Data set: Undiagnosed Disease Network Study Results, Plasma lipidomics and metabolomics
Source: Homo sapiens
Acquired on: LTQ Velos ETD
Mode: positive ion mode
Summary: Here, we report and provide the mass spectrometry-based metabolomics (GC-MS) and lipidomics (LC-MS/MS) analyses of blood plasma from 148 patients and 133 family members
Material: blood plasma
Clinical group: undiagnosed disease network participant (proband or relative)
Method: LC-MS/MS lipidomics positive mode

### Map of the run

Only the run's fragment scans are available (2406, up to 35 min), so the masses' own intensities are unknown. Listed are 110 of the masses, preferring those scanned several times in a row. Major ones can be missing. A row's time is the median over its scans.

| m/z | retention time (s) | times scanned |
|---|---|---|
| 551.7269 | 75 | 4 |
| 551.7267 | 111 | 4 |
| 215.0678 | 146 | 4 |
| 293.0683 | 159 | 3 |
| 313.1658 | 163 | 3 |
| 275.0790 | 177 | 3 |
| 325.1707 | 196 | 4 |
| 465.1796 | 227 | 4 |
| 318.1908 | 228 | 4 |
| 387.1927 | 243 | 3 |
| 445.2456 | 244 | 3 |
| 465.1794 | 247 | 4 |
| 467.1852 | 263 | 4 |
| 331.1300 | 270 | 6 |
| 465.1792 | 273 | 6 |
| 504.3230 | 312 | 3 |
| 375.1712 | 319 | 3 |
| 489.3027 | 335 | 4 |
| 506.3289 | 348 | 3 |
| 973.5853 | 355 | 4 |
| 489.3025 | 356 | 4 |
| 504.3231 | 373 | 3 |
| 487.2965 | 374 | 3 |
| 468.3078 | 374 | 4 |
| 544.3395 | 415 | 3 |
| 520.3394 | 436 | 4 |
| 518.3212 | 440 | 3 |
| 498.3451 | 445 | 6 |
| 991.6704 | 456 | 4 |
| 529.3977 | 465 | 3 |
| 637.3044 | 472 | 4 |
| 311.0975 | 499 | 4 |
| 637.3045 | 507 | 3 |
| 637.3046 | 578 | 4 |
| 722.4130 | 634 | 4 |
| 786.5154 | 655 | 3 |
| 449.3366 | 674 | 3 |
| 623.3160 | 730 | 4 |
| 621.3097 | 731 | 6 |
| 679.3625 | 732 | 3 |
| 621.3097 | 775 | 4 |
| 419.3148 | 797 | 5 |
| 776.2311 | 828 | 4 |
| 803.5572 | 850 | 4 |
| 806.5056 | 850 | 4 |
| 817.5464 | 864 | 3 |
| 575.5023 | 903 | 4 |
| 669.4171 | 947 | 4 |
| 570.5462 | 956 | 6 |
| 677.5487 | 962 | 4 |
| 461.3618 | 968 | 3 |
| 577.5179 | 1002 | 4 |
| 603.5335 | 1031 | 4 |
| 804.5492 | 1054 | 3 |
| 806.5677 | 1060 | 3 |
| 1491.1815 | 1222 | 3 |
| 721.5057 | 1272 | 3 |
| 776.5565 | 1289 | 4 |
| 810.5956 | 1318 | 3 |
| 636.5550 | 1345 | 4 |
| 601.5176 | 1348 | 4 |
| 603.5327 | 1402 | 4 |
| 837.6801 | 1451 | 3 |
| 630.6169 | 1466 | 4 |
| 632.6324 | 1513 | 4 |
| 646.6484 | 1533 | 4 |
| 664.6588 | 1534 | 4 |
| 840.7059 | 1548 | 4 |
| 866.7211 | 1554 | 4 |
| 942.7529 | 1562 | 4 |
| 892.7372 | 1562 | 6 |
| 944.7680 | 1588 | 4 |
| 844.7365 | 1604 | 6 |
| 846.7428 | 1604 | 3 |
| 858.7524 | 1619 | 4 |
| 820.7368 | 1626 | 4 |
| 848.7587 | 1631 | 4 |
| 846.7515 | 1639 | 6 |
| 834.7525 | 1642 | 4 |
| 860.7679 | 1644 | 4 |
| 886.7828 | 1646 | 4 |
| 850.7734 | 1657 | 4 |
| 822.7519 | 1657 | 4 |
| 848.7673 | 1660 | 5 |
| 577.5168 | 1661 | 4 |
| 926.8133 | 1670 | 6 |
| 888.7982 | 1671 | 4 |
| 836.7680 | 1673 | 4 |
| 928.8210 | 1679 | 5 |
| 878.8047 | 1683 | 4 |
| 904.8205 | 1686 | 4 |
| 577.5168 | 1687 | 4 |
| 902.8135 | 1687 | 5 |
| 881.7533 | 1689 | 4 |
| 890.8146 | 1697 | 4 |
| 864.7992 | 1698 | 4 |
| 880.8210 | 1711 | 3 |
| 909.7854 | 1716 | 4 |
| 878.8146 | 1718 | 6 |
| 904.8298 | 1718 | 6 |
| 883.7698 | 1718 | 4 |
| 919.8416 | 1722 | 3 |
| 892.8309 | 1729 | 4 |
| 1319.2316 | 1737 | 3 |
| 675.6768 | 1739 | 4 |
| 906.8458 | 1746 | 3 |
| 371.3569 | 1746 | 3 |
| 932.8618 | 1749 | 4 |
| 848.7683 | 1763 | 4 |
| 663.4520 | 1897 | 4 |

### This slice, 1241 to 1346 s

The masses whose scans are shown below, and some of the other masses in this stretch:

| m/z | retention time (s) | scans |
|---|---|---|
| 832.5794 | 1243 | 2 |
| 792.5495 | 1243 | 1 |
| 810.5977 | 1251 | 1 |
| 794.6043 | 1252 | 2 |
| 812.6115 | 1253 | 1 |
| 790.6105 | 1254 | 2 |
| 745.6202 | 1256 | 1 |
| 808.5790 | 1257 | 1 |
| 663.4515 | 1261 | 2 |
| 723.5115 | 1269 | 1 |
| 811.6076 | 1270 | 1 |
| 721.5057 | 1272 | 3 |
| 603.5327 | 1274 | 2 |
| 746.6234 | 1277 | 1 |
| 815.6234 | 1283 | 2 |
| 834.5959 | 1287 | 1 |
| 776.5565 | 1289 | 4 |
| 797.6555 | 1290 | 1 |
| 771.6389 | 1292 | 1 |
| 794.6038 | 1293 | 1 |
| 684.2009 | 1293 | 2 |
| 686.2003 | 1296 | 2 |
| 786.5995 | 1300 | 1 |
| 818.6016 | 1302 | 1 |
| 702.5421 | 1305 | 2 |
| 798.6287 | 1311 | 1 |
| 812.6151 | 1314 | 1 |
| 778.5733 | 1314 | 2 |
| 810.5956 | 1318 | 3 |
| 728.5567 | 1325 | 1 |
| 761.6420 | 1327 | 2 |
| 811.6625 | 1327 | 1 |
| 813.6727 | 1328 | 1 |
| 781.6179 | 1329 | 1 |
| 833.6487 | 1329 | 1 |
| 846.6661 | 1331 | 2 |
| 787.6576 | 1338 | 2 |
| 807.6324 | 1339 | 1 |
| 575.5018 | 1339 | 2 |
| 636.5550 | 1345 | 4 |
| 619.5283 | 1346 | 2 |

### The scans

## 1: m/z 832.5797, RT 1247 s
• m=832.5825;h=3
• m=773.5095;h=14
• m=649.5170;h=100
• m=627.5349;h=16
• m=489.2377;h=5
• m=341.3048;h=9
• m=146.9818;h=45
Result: Tentatively the lipid PC 38:4 (C46H84NO8P, [M+Na]+).
Peak formulas, by exact mass: 146.9818 C2H5NaO4P+; 341.3048 C21H41O3+; 489.2377 C25H39NaO6P+; 627.5349 C41H71O4+; 773.5095 C43H75NaO8P+ loss of C3H9N; 832.5825 C46H84NNaO8P+ (precursor)

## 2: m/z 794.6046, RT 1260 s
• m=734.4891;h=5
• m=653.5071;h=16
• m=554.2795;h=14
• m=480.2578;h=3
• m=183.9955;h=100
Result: Best ion formula, uncertain: C46H85NO7P+. This ion alone may not settle the call.

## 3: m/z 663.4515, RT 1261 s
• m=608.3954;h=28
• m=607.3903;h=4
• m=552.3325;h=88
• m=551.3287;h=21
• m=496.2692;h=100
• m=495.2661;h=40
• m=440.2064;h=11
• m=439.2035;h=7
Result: Likely Tris(2,4-di-tert-butylphenyl)phosphate, CC(C)(C)c1ccc(OP(=O)(Oc2ccc(C(C)(C)C)cc2C(C)(C)C)Oc2ccc(C(C)(C)C)cc2C(C)(C)C)c(C(C)(C)C)c1 (C42H63O4P, [M+H]+).

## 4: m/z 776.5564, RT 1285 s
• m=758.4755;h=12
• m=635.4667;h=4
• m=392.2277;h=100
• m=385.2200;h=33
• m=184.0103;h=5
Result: Ion formula C45H79NO7P+; adduct and structure open. Likely class: Glycerophospholipids. This scan alone may not settle the call.

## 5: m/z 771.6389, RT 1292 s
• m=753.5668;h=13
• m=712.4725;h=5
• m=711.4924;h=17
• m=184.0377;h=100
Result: Tentatively the lipid SM 39:2;O2 (C44H87N2O6P, [M+H]+). This scan alone may not settle the call.
Peak formulas, by exact mass: 184.0377 C4H11NO5P+

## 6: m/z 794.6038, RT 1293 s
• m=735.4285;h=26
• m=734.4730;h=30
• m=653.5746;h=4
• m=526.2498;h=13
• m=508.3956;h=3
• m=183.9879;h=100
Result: Best ion formula, uncertain: C46H85NO7P+.

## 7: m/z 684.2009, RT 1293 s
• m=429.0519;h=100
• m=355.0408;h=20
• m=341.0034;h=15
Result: Likely siloxane background ion. This scan alone may not settle the call.

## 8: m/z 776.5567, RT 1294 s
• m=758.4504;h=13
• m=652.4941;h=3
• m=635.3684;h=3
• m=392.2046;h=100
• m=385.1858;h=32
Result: Ion formula C45H79NO7P+; adduct and structure open. This scan alone may not settle the call.

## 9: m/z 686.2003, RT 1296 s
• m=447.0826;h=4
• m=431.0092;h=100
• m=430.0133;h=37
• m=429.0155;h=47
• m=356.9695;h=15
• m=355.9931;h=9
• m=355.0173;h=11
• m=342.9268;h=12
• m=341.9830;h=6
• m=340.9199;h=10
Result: Likely siloxane background ion. This scan alone may not settle the call.

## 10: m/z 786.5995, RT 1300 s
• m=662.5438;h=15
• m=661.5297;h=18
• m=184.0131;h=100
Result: Best ion formula, uncertain: C44H85NO8P+.
Peak formulas, by exact mass: 661.5297 C41H74O4P+

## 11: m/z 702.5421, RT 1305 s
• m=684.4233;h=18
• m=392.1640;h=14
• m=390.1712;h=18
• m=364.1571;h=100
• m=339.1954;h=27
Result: Ion formula C39H77NO7P+; adduct and structure open. This scan alone may not settle the call.

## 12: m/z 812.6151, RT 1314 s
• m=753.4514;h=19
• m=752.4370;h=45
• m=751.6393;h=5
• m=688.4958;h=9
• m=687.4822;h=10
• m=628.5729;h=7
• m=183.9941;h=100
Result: Probably PC 38:3, C46H86NO8P, as [M+H]+. This scan alone may not settle the call.
Peak formulas, by exact mass: 687.4822 C37H70NO8P+•

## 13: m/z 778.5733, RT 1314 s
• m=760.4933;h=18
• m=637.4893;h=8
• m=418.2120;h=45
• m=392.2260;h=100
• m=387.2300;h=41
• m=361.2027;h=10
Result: Ion formula C45H81NO7P+; adduct and structure open. Likely class: Glycerophospholipids. This scan alone may not settle the call.

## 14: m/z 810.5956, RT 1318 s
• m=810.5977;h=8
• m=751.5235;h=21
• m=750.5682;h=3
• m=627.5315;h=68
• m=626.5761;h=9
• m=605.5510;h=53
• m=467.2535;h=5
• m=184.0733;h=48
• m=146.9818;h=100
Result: Ion formula C44H86NNaO8P+; adduct and structure open. This scan alone may not settle the call.
Peak formulas, by exact mass: 146.9818 C2H5NaO4P+; 467.2535 C23H41NaO6P+; 605.5510 C39H73O4+; 751.5235 C41H77NaO8P+ loss of C3H9N; 810.5977 C44H86NNaO8P+ (precursor)

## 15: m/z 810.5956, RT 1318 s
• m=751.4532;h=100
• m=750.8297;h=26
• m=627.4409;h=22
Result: Best ion formula, uncertain: C44H86NNaO8P+. This scan alone may not settle the call. Much of the strong signal is not assigned to this ion.

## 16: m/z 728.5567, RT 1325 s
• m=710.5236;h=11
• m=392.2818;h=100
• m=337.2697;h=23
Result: Best ion formula, uncertain: C41H79NO7P+.

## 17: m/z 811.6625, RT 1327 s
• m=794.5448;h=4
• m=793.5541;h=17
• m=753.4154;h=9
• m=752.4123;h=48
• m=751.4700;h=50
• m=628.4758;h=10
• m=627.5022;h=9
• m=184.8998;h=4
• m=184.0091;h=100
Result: Best ion formula, uncertain: C47H92N2O6P+. This scan alone may not settle the call. Much of the strong signal is not assigned to this ion.

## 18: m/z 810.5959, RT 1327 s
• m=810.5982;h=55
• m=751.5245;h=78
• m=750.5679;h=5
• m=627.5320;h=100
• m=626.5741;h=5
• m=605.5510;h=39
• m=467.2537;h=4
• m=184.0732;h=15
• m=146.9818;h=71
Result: Best ion formula, uncertain: C44H86NNaO8P+. This scan alone may not settle the call.
Peak formulas, by exact mass: 146.9818 C2H5NaO4P+; 467.2537 C23H41NaO6P+; 605.5510 C39H73O4+; 751.5245 C41H77NaO8P+ loss of C3H9N; 810.5982 C44H86NNaO8P+ (precursor)

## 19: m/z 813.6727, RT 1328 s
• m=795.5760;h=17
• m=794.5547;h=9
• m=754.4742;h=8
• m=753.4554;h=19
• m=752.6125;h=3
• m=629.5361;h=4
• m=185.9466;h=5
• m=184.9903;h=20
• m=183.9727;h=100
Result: Best ion formula, uncertain: C47H92N2O6P+. The selected precursor is its M+2 isotope peak.

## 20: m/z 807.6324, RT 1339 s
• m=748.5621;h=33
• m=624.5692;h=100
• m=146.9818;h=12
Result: Tentatively the lipid SM 40:2;O2 (C45H89N2O6P, [M+Na]+).
Peak formulas, by exact mass: 146.9818 C2H5NaO4P+; 748.5621 C42H80NNaO6P+ loss of C3H9N

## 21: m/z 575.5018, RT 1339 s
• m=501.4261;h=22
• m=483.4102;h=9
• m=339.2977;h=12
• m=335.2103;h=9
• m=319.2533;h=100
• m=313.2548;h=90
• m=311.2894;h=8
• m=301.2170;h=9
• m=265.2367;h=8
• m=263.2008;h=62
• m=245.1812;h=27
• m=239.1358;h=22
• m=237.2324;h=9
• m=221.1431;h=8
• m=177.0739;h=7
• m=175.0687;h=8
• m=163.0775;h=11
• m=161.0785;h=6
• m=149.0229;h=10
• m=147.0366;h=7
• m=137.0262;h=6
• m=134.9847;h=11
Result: Ion formula C37H67O4+; adduct and structure open. This scan alone may not settle the call.

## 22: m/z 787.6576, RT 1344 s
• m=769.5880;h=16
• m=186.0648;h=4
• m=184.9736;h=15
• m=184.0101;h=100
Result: Best ion formula, uncertain: C45H90N2O6P+. The selected precursor is its M+2 isotope peak.

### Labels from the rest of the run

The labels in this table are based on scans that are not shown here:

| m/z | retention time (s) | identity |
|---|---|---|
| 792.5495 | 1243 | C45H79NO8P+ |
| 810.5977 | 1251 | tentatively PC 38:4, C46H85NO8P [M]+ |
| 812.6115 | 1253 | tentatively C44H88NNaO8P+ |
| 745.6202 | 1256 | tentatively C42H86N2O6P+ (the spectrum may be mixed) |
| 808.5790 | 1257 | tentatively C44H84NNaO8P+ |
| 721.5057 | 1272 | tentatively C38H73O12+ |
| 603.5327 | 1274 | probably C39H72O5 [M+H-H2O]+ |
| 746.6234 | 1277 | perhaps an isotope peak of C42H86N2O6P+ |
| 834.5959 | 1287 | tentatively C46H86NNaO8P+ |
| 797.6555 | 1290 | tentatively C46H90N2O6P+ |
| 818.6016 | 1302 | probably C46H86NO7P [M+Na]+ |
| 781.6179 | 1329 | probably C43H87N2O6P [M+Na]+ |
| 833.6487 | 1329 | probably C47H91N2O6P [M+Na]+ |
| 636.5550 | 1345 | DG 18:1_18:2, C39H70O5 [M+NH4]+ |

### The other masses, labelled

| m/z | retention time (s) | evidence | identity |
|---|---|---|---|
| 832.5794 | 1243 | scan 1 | tentatively PC 38:4, C46H84NO8P [M+Na]+ |
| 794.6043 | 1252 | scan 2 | tentatively C46H85NO7P+ |
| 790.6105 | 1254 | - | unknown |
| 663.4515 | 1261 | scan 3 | likely Tris(2,4-di-tert-butylphenyl)phosphate, C42H63O4P [M+H]+, usually a lab contaminant |
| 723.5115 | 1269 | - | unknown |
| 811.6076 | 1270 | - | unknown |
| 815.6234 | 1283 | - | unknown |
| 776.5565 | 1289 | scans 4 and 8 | probably C45H79NO7P+ |
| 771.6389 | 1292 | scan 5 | tentatively SM 39:2;O2, C44H87N2O6P [M+H]+ |
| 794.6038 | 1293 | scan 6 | tentatively C46H85NO7P+ |
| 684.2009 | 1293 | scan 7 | probably a siloxane background ion |
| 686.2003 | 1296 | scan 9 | probably a siloxane background ion |
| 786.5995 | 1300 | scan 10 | tentatively C44H85NO8P+ |
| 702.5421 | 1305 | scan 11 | probably C39H77NO7P+ |
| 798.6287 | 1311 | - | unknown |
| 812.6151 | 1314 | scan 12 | likely PC 38:3, C46H86NO8P [M+H]+ |
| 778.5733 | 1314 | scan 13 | probably C45H81NO7P+ |
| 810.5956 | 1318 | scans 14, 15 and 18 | probably C44H86NNaO8P+ |
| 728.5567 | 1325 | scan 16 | tentatively C41H79NO7P+ |
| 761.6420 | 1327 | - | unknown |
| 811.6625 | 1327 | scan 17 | tentatively C47H92N2O6P+ (the spectrum may be mixed) |
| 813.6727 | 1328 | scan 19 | perhaps an isotope peak of C47H92N2O6P+ |
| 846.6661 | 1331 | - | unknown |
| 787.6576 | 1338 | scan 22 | perhaps an isotope peak of C45H90N2O6P+ |
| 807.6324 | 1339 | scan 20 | tentatively SM 40:2;O2, C45H89N2O6P [M+Na]+ |
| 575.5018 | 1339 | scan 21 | probably C37H67O4+ |
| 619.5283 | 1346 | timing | probably [M+H]+ of the molecule that gives 636.5550 (DG 18:1_18:2) |

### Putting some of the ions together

- At 1345 s, 2 masses probably come from one molecule, DG 18:1_18:2 (C39H70O5): 636.5550 [M+NH4]+ and 619.5283 [M+H]+.